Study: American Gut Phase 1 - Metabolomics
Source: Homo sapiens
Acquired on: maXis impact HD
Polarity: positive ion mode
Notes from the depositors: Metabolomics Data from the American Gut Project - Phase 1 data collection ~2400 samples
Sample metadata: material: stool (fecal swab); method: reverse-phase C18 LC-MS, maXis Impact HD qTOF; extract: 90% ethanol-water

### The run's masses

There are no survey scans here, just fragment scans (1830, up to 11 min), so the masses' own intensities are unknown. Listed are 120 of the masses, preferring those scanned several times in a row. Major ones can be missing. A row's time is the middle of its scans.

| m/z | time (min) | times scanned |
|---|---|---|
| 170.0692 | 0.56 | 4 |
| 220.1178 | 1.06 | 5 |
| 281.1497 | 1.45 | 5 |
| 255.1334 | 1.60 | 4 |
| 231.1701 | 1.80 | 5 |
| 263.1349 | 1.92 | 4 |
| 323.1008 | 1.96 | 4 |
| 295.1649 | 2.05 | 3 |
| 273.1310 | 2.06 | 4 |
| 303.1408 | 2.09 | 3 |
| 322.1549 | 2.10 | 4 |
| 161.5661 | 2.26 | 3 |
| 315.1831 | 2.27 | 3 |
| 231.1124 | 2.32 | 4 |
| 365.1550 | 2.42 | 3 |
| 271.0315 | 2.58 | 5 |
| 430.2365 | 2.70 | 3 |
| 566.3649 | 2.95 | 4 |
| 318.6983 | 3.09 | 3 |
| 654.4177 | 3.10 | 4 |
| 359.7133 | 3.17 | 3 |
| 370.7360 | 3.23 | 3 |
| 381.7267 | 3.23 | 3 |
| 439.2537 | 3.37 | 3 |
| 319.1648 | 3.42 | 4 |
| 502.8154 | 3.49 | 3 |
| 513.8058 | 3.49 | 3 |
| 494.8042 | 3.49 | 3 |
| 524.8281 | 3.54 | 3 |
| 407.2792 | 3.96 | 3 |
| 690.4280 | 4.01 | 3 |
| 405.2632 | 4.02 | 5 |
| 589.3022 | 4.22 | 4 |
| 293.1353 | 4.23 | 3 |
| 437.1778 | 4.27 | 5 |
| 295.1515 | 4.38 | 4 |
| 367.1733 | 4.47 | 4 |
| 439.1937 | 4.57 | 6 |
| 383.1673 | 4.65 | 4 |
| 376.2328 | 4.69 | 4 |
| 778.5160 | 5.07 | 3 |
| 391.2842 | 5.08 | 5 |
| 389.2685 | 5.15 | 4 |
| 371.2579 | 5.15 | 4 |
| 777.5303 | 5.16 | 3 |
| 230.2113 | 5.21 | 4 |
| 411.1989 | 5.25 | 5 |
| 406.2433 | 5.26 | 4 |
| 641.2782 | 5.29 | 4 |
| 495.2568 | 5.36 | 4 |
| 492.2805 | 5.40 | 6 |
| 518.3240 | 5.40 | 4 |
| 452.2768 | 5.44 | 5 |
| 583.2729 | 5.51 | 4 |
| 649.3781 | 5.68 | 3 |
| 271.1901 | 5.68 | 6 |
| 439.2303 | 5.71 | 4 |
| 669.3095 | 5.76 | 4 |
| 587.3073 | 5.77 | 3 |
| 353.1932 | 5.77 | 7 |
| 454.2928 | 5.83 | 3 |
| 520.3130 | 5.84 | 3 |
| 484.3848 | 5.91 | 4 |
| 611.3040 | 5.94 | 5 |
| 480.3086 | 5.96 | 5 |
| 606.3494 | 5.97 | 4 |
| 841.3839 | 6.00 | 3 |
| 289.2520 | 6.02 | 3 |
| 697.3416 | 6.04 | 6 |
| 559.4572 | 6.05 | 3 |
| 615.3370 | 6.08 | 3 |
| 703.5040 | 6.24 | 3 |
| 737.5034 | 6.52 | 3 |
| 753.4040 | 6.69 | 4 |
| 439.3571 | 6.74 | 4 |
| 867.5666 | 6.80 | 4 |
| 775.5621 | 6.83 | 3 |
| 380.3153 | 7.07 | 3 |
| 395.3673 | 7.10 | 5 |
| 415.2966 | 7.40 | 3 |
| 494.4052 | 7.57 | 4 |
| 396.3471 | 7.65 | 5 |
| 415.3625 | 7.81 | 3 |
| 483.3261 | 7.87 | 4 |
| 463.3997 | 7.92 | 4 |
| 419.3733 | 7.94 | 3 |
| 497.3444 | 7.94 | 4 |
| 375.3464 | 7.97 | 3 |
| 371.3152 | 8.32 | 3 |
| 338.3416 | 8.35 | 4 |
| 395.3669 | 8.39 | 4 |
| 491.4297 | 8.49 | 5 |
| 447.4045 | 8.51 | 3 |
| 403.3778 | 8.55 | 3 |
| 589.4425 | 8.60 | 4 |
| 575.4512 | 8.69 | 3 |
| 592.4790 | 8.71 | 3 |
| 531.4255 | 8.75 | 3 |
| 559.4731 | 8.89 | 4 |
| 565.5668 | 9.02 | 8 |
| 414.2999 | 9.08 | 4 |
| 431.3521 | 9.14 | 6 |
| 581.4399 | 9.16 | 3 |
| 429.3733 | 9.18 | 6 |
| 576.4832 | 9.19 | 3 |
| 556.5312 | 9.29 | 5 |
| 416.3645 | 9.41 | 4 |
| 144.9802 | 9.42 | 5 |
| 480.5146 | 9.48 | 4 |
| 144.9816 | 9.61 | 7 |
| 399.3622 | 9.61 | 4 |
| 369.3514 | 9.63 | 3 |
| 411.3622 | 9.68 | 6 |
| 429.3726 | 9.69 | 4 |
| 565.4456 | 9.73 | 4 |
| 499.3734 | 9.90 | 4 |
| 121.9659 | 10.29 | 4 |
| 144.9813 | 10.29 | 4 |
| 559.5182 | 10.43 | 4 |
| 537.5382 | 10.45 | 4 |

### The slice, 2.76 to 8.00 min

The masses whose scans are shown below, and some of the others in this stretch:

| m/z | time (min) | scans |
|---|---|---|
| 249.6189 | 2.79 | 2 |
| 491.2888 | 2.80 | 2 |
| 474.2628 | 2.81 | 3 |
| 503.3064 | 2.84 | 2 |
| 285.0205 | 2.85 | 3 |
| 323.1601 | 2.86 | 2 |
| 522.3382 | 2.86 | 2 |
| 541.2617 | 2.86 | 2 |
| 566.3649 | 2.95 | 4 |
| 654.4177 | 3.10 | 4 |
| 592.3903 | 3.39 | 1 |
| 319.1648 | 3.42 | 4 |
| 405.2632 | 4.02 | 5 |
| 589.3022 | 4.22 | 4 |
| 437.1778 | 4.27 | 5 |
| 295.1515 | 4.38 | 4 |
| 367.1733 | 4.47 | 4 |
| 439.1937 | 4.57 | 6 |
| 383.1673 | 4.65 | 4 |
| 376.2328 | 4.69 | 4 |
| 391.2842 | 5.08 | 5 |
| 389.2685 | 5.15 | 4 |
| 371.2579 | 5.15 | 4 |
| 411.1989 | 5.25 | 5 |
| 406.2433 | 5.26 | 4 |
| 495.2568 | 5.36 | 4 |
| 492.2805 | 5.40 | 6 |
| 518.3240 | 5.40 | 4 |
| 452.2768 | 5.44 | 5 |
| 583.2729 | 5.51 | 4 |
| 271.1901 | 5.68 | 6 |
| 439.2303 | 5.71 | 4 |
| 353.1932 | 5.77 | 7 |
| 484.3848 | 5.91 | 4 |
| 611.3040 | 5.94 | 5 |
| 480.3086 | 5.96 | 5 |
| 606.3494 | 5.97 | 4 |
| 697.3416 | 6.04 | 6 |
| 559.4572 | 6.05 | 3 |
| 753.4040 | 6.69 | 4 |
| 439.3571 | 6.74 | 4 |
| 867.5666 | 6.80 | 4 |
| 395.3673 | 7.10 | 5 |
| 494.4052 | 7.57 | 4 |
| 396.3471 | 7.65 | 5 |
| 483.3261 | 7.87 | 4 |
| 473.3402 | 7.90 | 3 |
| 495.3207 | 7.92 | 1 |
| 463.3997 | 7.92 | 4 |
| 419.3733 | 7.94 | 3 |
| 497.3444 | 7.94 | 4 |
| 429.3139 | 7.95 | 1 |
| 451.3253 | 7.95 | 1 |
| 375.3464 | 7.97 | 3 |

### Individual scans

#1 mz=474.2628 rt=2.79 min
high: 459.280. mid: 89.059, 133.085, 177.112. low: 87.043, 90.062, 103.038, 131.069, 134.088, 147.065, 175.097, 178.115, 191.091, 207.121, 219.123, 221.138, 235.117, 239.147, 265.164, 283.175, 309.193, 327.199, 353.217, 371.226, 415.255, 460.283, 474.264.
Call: By mass alone: 133.085 C6H13O3+, 103.038 C4H7O3+, 89.059 C4H9O2+.

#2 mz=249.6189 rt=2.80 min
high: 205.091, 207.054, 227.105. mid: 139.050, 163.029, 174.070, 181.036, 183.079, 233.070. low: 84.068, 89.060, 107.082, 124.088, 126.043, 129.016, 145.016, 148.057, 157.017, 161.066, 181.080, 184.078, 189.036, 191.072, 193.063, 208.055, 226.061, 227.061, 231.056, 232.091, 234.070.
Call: No confident match or formula.

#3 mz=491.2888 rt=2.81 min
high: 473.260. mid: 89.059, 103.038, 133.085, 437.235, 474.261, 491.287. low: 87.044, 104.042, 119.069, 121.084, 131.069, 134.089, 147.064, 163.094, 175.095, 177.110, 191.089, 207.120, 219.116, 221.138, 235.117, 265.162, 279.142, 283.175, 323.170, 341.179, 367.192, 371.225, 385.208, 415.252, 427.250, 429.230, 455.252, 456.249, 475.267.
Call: Best ion formula, uncertain: C28H44O5P+. The call may need more than this one scan.

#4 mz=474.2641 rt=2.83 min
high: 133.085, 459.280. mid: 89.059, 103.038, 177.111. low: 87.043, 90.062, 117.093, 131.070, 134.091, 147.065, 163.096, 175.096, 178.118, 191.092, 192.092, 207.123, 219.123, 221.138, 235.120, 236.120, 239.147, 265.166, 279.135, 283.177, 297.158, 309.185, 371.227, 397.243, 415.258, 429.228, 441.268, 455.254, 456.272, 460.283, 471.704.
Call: By mass alone: 103.038 C4H7O3+, 89.059 C4H9O2+, 87.043 C4H7O2+.

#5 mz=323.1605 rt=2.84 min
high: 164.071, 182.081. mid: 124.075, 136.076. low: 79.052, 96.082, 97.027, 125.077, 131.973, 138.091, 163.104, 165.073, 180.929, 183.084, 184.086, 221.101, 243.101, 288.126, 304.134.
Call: Best ion formula, uncertain: C16H23N2O5+.
Annotated peaks:
  m/z 124.075 C7H10NO+
  m/z 136.076 C8H10NO+
  m/z 164.071 C9H10NO2+
  m/z 182.081 C9H12NO3+

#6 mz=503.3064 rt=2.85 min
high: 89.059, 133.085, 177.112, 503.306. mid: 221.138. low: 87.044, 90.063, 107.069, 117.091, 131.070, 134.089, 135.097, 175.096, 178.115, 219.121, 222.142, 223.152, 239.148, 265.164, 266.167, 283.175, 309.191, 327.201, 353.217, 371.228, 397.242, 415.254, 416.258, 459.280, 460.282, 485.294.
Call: [M+H]+, C22H46O12, OCCOCCOCCOCCOCCOCCOCCOCCOCCOCCOCCO, undecaethylene glycol [level 2]. Compound class: Organooxygen compounds.
Annotated peaks:
  m/z 87.044 C4H7O2+
  m/z 89.059 C4H9O2+ (*CCOCCO)
  m/z 107.069 C4H11O3+ (*OCCOCCO)
  m/z 117.091 C6H13O2+
  m/z 131.070 C6H11O3+
  m/z 133.085 C6H13O3+ (*CCOCCOCCO)
  m/z 175.096 C8H15O4+
  m/z 221.138 C10H21O5+ (*CCOCCOCCOCCOCCO)
  m/z 239.148 C10H23O6+ (*OCCOCCOCCOCCOCCO)
  m/z 265.164 C12H25O6+ (*CCOCCOCCOCCOCCOCCO)
  m/z 283.175 C12H27O7+ (*OCCOCCOCCOCCOCCOCCO)
  m/z 327.201 C14H31O8+ (*OCCOCCOCCOCCOCCOCCOCCO)
  m/z 503.306 C22H47O12+ (precursor)

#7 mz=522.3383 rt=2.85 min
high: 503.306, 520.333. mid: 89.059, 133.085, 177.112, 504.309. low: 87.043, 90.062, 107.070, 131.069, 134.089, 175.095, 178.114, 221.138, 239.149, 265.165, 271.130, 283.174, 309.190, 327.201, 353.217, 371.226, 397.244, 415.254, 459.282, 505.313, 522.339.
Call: By mass alone: 133.085 C6H13O3+, 89.059 C4H9O2+.

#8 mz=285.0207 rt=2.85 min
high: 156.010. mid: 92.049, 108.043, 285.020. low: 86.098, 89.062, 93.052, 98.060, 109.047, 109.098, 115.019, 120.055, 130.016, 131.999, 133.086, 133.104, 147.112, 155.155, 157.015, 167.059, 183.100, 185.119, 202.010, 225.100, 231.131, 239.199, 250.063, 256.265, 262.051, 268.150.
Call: Likely Sulfachloropyridazine, Nc1ccc(S(=O)(=O)Nc2ccc(Cl)nn2)cc1 (C10H9ClN4O2S, [M+H]+). Class: Benzene and substituted derivatives.
Annotated peaks:
  m/z 92.049 C6H6N+ (*c1ccc(N)cc1)
  m/z 108.043 C6H6NO+
  m/z 120.055 C6H6N3+
  m/z 156.010 C6H6NO2S+ (*S(=O)(=O)c1ccc(N)cc1)
  m/z 285.020 C10H10ClN4O2S+ (precursor)
Candidates for C10H9ClN4O2S [M+H]+, with the chance of each:
  Sulfachloropyridazine, Nc1ccc(S(=O)(=O)Nc2ccc(Cl)nn2)cc1 90%
  Sulfaclozine, Nc1ccc(S(=O)(=O)Nc2cncc(Cl)n2)cc1 4%
  other 6%

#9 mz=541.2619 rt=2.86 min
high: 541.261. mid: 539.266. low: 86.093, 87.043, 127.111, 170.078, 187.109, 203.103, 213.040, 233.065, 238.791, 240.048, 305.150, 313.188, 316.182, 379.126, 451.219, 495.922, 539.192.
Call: Elutes with scan 6, and together they fit one molecule, C22H46O12, as [M+H]+ there and [M+K]+ here. The ion is then C22H46KO12+.

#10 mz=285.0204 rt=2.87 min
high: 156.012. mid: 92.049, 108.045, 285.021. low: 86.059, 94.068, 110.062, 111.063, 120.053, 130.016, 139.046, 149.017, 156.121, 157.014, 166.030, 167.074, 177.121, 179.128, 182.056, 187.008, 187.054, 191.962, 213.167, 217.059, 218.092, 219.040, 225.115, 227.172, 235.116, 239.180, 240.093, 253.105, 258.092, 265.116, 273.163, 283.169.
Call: Tentatively Sulfachloropyridazine, Nc1ccc(S(=O)(=O)Nc2ccc(Cl)nn2)cc1 (C10H9ClN4O2S, [M+H]+). Class: Benzene and substituted derivatives. This scan alone may not settle the call.
Annotated peaks:
  m/z 92.049 C6H6N+
  m/z 108.045 C6H6NO+
  m/z 156.012 C6H6NO2S+
  m/z 285.021 C10H10ClN4O2S+ (precursor)
Candidates for C10H9ClN4O2S [M+H]+, with the chance of each:
  Sulfachloropyridazine, Nc1ccc(S(=O)(=O)Nc2ccc(Cl)nn2)cc1 54%
  Sulfaclozine, Nc1ccc(S(=O)(=O)Nc2cncc(Cl)n2)cc1 33%
  other 13%

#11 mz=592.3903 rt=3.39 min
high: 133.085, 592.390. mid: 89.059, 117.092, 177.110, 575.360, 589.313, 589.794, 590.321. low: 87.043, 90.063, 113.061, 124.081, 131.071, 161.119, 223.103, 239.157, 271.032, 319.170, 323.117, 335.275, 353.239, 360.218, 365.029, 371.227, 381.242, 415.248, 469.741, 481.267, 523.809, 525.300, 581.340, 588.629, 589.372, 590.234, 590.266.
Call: Best ion formula, uncertain: C26H58NO13+.

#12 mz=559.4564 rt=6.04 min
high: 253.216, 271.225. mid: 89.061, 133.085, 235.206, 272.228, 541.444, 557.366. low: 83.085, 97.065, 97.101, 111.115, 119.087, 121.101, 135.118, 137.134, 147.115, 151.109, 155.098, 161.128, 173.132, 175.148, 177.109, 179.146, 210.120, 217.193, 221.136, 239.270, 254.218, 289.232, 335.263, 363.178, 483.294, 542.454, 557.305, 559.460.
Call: The ion is C32H63O7+. This scan alone may not settle the call.
Annotated peaks:
  m/z 83.085 C6H11+
  m/z 97.065 C6H9O+
  m/z 97.101 C7H13+
  m/z 121.101 C9H13+
  m/z 173.132 C13H17+
  m/z 175.148 C13H19+
  m/z 253.216 C16H29O2+
  m/z 271.225 C16H31O3+
  m/z 541.444 C32H61O6+ (H2O lost)
  m/z 559.460 C32H63O7+ (precursor)

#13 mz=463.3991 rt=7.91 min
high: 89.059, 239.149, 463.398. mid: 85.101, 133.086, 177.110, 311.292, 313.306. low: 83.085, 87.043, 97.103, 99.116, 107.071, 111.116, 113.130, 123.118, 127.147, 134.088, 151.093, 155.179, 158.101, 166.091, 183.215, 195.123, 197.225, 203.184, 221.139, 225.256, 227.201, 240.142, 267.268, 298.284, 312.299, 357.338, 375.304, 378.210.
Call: [M+H]+ of C26H54O6; a weak lead is 2-[2-[2-[2-(2-hexadecoxyethoxy)ethoxy]ethoxy]ethoxy]ethanol, CCCCCCCCCCCCCCCCOCCOCCOCCOCCOCCO or something close to it. Class: Organooxygen compounds.
Annotated peaks:
  m/z 83.085 C6H11+
  m/z 85.101 C6H13+
  m/z 87.043 C4H7O2+
  m/z 99.116 C7H15+
  m/z 111.116 C8H15+
  m/z 127.147 C9H19+
  m/z 155.179 C11H23+
  m/z 197.225 C14H29+
  m/z 225.256 C16H33+
  m/z 239.149 C10H23O6+
  m/z 463.398 C26H55O6+ (precursor)

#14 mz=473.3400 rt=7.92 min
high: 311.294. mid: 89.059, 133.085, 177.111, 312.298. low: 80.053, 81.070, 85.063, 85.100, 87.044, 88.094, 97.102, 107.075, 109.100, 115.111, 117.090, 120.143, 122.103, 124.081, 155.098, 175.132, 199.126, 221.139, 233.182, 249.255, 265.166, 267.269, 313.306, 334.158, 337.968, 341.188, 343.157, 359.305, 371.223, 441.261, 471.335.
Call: [M+Na]+ of C31H46O2; a weak lead is Phylloquinone, CC(=CCC1=C(C)C(=O)c2ccccc2C1=O)CCCC(C)CCCC(C)CCCC(C)C or something close to it. This scan alone may not settle the call.
Annotated peaks:
  m/z 115.111 C7H15O+
  m/z 117.090 C6H13O2+
  m/z 311.294 C20H39O2+

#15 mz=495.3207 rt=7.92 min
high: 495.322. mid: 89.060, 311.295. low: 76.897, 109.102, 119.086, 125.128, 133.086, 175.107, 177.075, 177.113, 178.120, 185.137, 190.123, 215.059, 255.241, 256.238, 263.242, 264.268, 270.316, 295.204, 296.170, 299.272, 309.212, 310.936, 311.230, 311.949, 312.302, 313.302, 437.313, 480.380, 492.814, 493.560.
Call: Comes out with scan 14, and together they fit one molecule, C31H46O2, as [M+Na]+ there and [M+2Na-H]+ here. Going by this scan only: By mass alone: 133.086 C6H13O3+, 89.060 C4H9O2+.

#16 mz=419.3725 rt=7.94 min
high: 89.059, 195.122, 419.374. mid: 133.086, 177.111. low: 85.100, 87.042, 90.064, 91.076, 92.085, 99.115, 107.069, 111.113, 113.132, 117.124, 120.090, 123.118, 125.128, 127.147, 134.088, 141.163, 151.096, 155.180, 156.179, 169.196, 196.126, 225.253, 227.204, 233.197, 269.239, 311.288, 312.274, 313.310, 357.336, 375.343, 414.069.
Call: [M+H]+ of C24H50O5; probably 2-[2-[2-(2-hexadecoxyethoxy)ethoxy]ethoxy]ethanol, CCCCCCCCCCCCCCCCOCCOCCOCCOCCO or a near isomer. Class: Organooxygen compounds.
Annotated peaks:
  m/z 85.100 C6H13+
  m/z 107.069 C4H11O3+
  m/z 151.096 C6H15O4+
  m/z 195.122 C8H19O5+
  m/z 313.310 C20H41O2+
  m/z 419.374 C24H51O5+ (precursor)

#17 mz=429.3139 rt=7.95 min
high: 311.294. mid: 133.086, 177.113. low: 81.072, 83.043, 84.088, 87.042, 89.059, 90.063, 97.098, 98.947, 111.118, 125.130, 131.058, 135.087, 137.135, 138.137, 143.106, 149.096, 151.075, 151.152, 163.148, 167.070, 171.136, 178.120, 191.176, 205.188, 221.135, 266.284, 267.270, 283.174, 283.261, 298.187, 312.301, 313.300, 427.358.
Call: By mass alone: 133.086 C6H13O3+, 89.059 C4H9O2+.

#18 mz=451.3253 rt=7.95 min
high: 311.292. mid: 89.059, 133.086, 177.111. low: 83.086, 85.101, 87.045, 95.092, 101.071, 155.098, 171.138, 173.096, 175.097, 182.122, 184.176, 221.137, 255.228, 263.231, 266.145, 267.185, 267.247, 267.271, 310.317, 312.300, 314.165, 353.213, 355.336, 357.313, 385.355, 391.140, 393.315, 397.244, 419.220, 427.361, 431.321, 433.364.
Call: Ranked ion formulas (unconfirmed): C23H47O8+, score 0.54. Top candidate: [M+H]+ of C23H46O8. If C23H47O8+: fragments: 311.292 C20H39O2+, 221.137 C10H21O5+, 173.096 C12H13O+, 171.138 C10H19O2+, 133.086 C6H13O3+, 89.059 C4H9O2+, 85.101 C6H13+, 83.086 C6H11+.

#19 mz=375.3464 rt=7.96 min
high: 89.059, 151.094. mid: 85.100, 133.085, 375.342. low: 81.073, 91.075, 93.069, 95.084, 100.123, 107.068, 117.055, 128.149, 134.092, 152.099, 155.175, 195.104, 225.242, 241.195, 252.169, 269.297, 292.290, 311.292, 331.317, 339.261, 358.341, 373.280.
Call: C22H47O4+; most likely C22H46O4 as [M+H]+. No structure assigned. This scan alone may not settle the call.
Annotated peaks:
  m/z 85.100 C6H13+
  m/z 91.075 C4H11O2+
  m/z 93.069 C7H9+
  m/z 117.055 C5H9O3+
  m/z 311.292 C20H39O2+
  m/z 375.342 C22H47O4+ (precursor)
Candidates for C22H46O4 [M+H]+, with the chance of each:
  2-[2-(2-hexadecoxyethoxy)ethoxy]ethanol, CCCCCCCCCCCCCCCCOCCOCCOCCO 35%
  2-[2-(2-hexadecan-6-yloxyethoxy)ethoxy]ethanol, CCCCCCCCCCC(CCCCC)OCCOCCOCCO 4%
  2-(3-hexadecoxy-2-methoxypropoxy)ethanol, CCCCCCCCCCCCCCCCOCC(COCCO)OC 3%
  2-[2-[2-(2-hexyldecoxy)ethoxy]ethoxy]ethanol, CCCCCCCCC(CCCCCC)COCCOCCOCCO 3%
  other 55%

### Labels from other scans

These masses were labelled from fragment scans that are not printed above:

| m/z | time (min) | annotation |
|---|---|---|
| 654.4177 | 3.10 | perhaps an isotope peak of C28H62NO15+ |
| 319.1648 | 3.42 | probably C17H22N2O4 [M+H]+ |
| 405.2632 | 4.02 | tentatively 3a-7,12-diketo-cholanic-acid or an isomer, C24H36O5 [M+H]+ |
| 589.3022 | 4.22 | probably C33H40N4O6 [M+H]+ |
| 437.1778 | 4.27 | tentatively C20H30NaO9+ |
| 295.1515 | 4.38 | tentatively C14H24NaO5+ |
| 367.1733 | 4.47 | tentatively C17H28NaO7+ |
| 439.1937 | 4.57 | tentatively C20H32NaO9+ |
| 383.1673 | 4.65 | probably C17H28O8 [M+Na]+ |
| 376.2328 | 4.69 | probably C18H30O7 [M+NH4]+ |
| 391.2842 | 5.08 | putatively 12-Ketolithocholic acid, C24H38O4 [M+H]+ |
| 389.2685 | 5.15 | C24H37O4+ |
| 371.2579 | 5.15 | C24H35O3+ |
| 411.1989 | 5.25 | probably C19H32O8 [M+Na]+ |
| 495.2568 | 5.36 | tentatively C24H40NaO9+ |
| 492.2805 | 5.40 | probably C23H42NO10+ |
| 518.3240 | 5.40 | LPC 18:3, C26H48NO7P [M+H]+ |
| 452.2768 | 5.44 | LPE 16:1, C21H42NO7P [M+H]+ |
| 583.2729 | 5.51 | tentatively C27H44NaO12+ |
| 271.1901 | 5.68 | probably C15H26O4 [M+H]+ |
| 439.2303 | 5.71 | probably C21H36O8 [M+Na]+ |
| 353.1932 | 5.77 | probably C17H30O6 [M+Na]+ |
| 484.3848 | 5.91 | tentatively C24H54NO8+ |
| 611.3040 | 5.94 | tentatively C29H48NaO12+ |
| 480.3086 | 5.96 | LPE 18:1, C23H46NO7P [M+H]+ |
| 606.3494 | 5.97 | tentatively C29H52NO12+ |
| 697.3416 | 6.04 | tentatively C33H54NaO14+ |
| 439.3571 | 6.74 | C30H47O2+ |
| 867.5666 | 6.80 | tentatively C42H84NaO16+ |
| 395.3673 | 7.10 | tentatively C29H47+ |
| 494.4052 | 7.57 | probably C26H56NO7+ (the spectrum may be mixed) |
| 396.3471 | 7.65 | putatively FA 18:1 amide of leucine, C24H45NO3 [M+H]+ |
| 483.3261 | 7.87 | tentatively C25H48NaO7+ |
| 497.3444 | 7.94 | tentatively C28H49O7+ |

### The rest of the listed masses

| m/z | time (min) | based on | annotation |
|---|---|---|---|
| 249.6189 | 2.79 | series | probably a PEG-type polymer or detergent, in a series 44.026 Da apart in neutral mass |
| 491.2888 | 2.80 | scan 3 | tentatively C28H44O5P+, in a PEG-type series, so probably a contaminant |
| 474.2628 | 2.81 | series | probably a PEG-type polymer or detergent, in a series 44.026 Da apart in neutral mass |
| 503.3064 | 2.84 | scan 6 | putatively undecaethylene glycol, C22H46O12 [M+H]+, usually a lab contaminant |
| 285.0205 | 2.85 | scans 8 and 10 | likely Sulfachloropyridazine, C10H9ClN4O2S [M+H]+, often an added standard |
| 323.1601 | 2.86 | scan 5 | tentatively C16H23N2O5+ |
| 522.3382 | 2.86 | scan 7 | unknown |
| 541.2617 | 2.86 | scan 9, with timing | probably [M+K]+ of the molecule that gives 503.3064 (putatively undecaethylene glycol), usually a lab contaminant |
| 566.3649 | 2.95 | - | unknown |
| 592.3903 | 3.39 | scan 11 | tentatively C26H58NO13+ |
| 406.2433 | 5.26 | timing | probably [M+NH4]+ of the molecule that gives 411.1989 (C19H32O8) |
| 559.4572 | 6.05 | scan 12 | probably C32H63O7+ |
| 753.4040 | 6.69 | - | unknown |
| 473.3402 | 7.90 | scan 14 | tentatively Phylloquinone or an isomer, C31H46O2 [M+Na]+ |
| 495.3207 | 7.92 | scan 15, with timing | probably [M+2Na-H]+ of the molecule that gives 473.3402 (tentatively Phylloquinone or an isomer) |
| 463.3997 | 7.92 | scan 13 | tentatively 2-[2-[2-[2-(2-hexadecoxyethoxy)ethoxy]ethoxy]ethoxy]ethanol or an isomer, C26H54O6 [M+H]+, usually a lab contaminant |
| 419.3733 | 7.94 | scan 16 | likely 2-[2-[2-(2-hexadecoxyethoxy)ethoxy]ethoxy]ethanol or an isomer, C24H50O5 [M+H]+, usually a lab contaminant |
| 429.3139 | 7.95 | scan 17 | unknown |
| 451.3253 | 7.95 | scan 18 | unknown |
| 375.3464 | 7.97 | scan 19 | probably C22H46O4 [M+H]+ |

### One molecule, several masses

- At 2.84 min, 2 masses probably come from one molecule, putatively undecaethylene glycol (C22H46O12), usually a lab contaminant: 503.3064 [M+H]+ and 541.2617 [M+K]+.
- At 5.25 min, 2 masses probably come from one molecule, C19H32O8: 411.1989 [M+Na]+ and 406.2433 [M+NH4]+.
- At 7.90 min, 2 masses probably come from one molecule, tentatively Phylloquinone or an isomer (C31H46O2): 473.3402 [M+Na]+ and 495.3207 [M+2Na-H]+.